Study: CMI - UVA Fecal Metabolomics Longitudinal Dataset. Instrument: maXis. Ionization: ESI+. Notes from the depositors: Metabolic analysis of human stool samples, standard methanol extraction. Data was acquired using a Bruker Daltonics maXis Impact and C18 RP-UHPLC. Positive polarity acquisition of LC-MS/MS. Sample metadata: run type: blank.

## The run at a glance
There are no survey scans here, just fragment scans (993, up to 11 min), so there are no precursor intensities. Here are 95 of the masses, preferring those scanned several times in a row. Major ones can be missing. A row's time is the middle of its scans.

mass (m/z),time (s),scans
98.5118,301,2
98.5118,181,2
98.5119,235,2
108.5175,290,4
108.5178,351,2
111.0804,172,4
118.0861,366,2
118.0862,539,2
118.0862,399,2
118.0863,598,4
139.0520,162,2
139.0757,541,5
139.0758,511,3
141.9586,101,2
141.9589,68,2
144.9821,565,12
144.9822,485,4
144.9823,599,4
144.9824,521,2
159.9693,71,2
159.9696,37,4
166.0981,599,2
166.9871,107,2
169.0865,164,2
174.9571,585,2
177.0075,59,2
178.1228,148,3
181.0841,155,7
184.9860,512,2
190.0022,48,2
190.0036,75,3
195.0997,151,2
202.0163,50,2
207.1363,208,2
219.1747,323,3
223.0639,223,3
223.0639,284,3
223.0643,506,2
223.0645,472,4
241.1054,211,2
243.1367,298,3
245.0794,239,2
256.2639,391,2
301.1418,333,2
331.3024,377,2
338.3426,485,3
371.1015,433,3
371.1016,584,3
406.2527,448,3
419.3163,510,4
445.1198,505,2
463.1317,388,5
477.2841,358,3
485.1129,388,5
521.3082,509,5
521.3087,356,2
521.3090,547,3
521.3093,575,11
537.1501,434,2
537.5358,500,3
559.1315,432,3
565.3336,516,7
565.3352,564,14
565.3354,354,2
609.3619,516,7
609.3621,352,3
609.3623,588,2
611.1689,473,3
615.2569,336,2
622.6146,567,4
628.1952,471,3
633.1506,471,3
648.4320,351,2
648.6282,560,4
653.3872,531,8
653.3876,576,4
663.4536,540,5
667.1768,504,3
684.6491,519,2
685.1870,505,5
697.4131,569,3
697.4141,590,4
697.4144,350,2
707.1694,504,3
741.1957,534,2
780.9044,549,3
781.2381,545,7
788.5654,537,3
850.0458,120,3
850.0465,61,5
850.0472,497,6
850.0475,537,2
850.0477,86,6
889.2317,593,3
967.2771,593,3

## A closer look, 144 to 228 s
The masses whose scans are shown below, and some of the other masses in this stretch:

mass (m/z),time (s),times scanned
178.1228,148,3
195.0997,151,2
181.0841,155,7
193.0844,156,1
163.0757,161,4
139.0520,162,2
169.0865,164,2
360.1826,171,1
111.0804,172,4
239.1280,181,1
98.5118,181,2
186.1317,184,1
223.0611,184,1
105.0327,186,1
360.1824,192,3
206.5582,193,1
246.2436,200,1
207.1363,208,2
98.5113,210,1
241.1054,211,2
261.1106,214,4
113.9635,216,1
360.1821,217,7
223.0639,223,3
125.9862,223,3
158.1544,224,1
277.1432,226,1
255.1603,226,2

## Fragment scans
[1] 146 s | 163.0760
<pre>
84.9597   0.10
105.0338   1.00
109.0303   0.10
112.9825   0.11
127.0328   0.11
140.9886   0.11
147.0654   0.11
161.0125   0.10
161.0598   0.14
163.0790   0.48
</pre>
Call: Best ion formula, uncertain: C10H11O2+. Confidence 0.72.
Peak assignments: 105.0338 C7H5O+ (C3H6O lost)
Ranked candidates for C10H10O2 [M+H]+: 1-(7-methoxycyclohepta-1,3,4,6-tetraen-1-yl)ethanone, COC1=CC=C=CC=C1C(C)=O 0.16; Benzoylacetone, CC(=O)CC(=O)c1ccccc1 0.10; Allyl benzoate, C=CCOC(=O)c1ccccc1 0.08; other 0.66

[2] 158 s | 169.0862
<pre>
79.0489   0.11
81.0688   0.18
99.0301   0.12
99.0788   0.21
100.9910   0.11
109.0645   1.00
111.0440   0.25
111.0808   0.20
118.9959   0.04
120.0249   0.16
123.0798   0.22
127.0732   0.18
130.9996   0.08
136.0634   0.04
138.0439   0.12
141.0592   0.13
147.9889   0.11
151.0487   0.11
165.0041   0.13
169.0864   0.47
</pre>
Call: Likely formula C9H12O3 ([M+H]+, ion C9H13O3+). Confidence 0.85.
Peak assignments: 169.0864 precursor; 123.0798 C8H11O+ (CH2O2 lost); 111.0808 C7H11O+ (C2H2O2 lost); 111.0440 C6H7O2+ (C3H6O lost); 109.0645 C7H9O+ (C2H4O2 lost)
Ranked candidates for C9H12O3 [M+H]+: (3-methyl-2-oxocyclohex-3-en-1-yl) acetate, CC(=O)OC1CCC=C(C)C1=O 0.17; (5-oxo-2-bicyclo[4.1.0]heptanyl) acetate, CC(=O)OC1CCC(=O)C2CC12 0.08; [(1R,5R)-5-methyl-4-oxocyclohex-2-en-1-yl] acetate, CC(=O)OC1C=CC(=O)C(C)C1 (in silico) 0.03; other 0.72

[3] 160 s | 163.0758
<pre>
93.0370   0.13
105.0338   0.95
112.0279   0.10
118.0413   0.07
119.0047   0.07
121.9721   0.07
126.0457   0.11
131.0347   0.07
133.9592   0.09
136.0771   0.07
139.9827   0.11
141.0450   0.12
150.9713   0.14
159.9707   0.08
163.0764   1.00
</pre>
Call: Best ion formula, uncertain: C10H11O2+. Confidence 0.69.
Peak assignments: 163.0764 precursor; 126.0457 C10H6+•; 105.0338 C7H5O+ (C3H6O lost)
Ranked candidates for C10H10O2 [M+H]+: 1-(7-methoxycyclohepta-1,3,4,6-tetraen-1-yl)ethanone, COC1=CC=C=CC=C1C(C)=O 0.17; Benzoylacetone, CC(=O)CC(=O)c1ccccc1 0.15; Allyl benzoate, C=CCOC(=O)c1ccccc1 0.14; other 0.54

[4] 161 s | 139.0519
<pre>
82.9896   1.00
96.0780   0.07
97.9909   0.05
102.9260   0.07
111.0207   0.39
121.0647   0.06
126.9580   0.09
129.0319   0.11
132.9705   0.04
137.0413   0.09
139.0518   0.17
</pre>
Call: Likely formula C4H11O3P ([M+H]+, ion C4H12O3P+). Confidence 0.80.
Peak assignments: 139.0518 precursor; 111.0207 C2H8O3P+ (C2H4 lost); 82.9896 H4O3P+ (C4H8 lost)
Ranked candidates for C4H11O3P [M+H]+: diethyl phosphonate, CCO[PH](=O)OCC 0.43; diethyl hydrogen phosphite, CCOP(O)OCC 0.07; Butylphosphonic acid, CCCCP(=O)(O)O 0.04; other 0.46

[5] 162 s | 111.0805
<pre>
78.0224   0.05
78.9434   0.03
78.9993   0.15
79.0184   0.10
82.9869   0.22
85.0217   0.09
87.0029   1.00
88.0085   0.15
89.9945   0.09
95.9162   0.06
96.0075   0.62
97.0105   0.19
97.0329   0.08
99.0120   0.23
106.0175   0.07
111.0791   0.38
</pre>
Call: Best ion formula, uncertain: C7H11O+. The call may need more than this one scan. Much of the strong signal is not assigned to this ion.

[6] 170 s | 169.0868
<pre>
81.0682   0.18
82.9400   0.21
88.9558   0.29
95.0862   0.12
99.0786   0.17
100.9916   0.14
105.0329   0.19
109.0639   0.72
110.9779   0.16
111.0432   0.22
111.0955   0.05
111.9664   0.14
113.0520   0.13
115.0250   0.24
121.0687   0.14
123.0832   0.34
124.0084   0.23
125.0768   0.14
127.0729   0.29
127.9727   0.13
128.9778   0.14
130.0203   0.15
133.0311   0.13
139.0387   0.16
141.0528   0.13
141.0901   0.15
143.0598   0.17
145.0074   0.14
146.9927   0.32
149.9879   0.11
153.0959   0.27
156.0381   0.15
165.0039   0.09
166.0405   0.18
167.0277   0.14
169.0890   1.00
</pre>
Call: Losses from the precursor: C2H2O3 to 95.0862. Small ions: 95.0862 C7H11+.

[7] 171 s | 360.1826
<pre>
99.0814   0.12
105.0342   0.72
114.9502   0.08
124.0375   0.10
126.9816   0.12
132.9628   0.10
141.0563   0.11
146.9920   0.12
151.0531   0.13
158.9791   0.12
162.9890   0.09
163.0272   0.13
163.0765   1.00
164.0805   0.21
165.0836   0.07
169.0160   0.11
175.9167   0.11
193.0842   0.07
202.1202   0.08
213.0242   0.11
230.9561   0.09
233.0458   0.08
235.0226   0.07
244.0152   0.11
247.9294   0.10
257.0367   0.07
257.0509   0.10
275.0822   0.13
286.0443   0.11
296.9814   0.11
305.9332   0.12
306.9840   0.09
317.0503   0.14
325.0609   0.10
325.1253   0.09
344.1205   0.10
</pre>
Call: Best ion formula, uncertain: C20H26NO5+. This scan alone may not settle the call.

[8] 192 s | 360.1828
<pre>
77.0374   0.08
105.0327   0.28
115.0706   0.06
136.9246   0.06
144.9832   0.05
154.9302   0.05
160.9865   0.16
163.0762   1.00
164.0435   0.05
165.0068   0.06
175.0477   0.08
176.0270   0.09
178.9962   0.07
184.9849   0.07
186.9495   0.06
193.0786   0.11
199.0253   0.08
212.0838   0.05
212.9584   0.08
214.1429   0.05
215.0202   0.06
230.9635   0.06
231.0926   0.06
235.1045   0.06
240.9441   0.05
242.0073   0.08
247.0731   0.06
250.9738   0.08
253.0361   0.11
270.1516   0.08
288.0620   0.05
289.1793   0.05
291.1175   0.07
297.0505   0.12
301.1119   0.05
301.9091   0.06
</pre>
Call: Best ion formula, uncertain: C20H26NO5+. This scan alone may not settle the call. Confidence 0.81.
Peak assignments: 289.1793 C18H25O3+ (C2HNO2 lost); 214.1429 C11H20NO3+; 163.0762 C10H11O2+; 105.0327 C7H5O+

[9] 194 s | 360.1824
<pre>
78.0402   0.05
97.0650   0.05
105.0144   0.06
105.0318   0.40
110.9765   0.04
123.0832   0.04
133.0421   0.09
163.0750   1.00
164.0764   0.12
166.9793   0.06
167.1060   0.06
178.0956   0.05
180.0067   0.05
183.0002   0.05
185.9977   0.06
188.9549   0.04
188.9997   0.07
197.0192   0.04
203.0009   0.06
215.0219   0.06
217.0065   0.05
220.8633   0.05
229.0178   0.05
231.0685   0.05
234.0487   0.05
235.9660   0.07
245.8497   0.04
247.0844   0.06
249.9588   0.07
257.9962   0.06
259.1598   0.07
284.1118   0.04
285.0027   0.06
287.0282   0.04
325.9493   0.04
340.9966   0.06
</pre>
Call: Best ion formula, uncertain: C20H26NO5+. This scan alone may not settle the call. Confidence 0.80.
Peak assignments: 167.1060 C10H15O2+; 163.0750 C10H11O2+; 97.0650 C6H9O+

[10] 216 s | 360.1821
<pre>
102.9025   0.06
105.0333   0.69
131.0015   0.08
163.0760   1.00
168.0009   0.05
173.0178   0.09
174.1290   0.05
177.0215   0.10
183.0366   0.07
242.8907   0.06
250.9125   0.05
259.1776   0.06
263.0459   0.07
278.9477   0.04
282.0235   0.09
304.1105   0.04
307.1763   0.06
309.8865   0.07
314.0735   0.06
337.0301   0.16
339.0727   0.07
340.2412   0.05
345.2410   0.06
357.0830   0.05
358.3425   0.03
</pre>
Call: Best ion formula, uncertain: C20H26NO5+. Confidence 0.75.
Peak assignments: 163.0760 C10H11O2+; 105.0333 C7H5O+

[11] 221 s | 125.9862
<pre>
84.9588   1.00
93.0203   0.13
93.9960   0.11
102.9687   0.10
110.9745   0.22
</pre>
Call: Reads as inorganic or metal-containing ion. This scan alone may not settle the call. Confidence 0.67.

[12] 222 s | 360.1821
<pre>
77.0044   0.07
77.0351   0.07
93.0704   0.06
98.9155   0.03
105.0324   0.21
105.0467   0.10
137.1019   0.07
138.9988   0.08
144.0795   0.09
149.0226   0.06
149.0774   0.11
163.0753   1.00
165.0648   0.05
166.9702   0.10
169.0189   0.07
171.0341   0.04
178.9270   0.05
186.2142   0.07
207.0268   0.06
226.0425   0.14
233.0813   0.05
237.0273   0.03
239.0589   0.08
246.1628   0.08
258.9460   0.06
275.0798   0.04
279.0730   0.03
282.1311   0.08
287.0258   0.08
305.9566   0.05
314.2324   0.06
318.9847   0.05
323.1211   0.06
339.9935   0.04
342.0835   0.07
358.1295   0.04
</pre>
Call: Best ion formula, uncertain: C20H26NO5+. Confidence 0.57.
Peak assignments: 233.0813 C13H13O4+; 163.0753 C10H11O2+; 149.0226 C8H5O3+; 93.0704 C7H9+

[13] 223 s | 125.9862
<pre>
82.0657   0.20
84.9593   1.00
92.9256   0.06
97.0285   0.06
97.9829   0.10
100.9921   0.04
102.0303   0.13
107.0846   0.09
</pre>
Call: Reads as inorganic or metal-containing ion. This scan alone may not settle the call. Confidence 0.68.

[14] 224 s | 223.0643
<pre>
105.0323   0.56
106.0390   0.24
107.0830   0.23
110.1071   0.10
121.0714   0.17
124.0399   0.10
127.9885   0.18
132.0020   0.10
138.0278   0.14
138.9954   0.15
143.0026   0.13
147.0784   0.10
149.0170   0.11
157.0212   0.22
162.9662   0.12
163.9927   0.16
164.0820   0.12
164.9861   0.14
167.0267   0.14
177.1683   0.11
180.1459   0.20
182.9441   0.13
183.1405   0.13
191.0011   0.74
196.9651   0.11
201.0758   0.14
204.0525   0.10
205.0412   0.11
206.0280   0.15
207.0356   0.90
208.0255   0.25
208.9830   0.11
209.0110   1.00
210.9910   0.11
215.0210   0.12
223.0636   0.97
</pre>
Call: Losses from the precursor: C3H9NO2 to 132.0020.

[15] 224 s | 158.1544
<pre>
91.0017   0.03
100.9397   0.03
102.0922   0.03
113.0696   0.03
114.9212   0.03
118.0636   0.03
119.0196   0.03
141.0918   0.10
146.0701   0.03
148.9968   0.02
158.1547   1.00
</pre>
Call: Best ion formula, uncertain: C9H20NO+. This scan alone may not settle the call.

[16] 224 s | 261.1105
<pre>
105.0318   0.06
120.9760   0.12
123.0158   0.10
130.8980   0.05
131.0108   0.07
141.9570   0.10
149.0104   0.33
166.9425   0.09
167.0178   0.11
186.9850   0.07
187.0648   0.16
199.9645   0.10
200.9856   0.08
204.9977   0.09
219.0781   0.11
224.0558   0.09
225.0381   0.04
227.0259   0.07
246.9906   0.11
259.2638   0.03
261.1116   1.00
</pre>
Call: Best ion formula, uncertain: C13H18NaO4+. This ion alone may not settle the call.

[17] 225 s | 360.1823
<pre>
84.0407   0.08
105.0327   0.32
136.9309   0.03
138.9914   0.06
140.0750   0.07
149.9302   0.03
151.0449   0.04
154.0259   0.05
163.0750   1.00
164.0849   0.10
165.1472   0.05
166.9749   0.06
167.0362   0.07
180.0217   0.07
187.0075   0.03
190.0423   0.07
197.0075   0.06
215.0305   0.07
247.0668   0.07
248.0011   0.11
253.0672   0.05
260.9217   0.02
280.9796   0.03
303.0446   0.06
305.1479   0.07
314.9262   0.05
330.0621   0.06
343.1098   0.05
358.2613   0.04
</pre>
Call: Best ion formula, uncertain: C20H26NO5+. Confidence 0.70.
Peak assignments: 163.0750 C10H11O2+; 105.0327 C7H5O+

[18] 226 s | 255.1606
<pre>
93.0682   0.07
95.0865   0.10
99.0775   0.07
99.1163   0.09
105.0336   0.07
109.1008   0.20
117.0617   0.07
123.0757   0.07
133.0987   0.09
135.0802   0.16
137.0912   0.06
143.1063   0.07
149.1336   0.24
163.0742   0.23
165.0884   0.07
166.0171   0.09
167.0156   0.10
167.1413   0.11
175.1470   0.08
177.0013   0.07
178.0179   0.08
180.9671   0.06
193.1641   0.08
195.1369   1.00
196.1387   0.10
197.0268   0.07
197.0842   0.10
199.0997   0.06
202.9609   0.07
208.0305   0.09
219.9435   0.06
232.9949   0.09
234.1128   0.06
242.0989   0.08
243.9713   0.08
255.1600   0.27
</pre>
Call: Best ion formula, uncertain: C14H23O4+. This scan alone may not settle the call. Confidence 0.81.
Peak assignments: 255.1600 precursor; 195.1369 C12H19O2+ (C2H4O2 lost); 175.1470 C13H19+ (CH4O4 lost); 143.1063 C8H15O2+; 135.0802 C9H11O+; 109.1008 C8H13+; 105.0336 C7H5O+; 99.1163 C7H15+; 95.0865 C7H11+

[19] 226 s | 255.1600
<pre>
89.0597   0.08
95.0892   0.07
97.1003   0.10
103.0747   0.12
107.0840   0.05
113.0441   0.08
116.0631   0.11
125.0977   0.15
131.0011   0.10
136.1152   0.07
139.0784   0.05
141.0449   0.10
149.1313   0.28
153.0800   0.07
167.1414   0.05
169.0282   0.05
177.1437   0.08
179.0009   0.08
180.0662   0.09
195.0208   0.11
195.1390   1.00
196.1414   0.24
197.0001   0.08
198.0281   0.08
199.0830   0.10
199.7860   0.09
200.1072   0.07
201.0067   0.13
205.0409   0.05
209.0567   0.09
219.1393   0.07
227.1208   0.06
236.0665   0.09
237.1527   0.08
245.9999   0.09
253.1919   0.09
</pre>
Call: Best ion formula, uncertain: C14H23O4+. Confidence 0.77.
Peak assignments: 219.1393 C14H19O2+ (2 H2O lost); 195.1390 C12H19O2+ (C2H4O2 lost); 116.0631 C9H8+•; 103.0747 C5H11O2+; 97.1003 C7H13+

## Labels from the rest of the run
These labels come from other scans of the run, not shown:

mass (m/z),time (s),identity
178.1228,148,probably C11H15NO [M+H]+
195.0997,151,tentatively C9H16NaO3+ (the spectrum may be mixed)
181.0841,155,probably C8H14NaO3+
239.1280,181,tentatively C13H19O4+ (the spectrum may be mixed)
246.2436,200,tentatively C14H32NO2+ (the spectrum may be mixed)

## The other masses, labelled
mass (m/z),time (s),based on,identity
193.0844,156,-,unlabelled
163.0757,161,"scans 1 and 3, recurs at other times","tentatively C10H11O2+ (perhaps background, or a peak's tail)"
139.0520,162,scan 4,probably C4H11O3P [M+H]+
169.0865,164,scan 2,probably C9H12O3 [M+H]+
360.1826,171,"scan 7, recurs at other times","tentatively C20H26NO5+ (perhaps background, or a peak's tail)"
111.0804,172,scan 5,tentatively C7H11O+ (the spectrum may be mixed)
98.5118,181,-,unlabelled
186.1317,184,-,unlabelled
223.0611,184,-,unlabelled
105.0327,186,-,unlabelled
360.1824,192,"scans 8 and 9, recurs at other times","tentatively C20H26NO5+ (perhaps background, or a peak's tail)"
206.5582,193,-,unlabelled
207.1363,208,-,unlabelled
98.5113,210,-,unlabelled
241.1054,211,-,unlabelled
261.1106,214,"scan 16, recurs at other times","tentatively C13H18NaO4+ (perhaps background, or a peak's tail)"
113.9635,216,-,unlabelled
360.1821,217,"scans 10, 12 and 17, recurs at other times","tentatively C20H26NO5+ (perhaps background, or a peak's tail)"
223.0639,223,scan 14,unlabelled
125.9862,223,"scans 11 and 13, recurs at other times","probably an inorganic or metal-containing ion (perhaps background, or a peak's tail)"
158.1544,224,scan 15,tentatively C9H20NO+
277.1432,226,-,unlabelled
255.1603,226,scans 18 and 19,tentatively C14H23O4+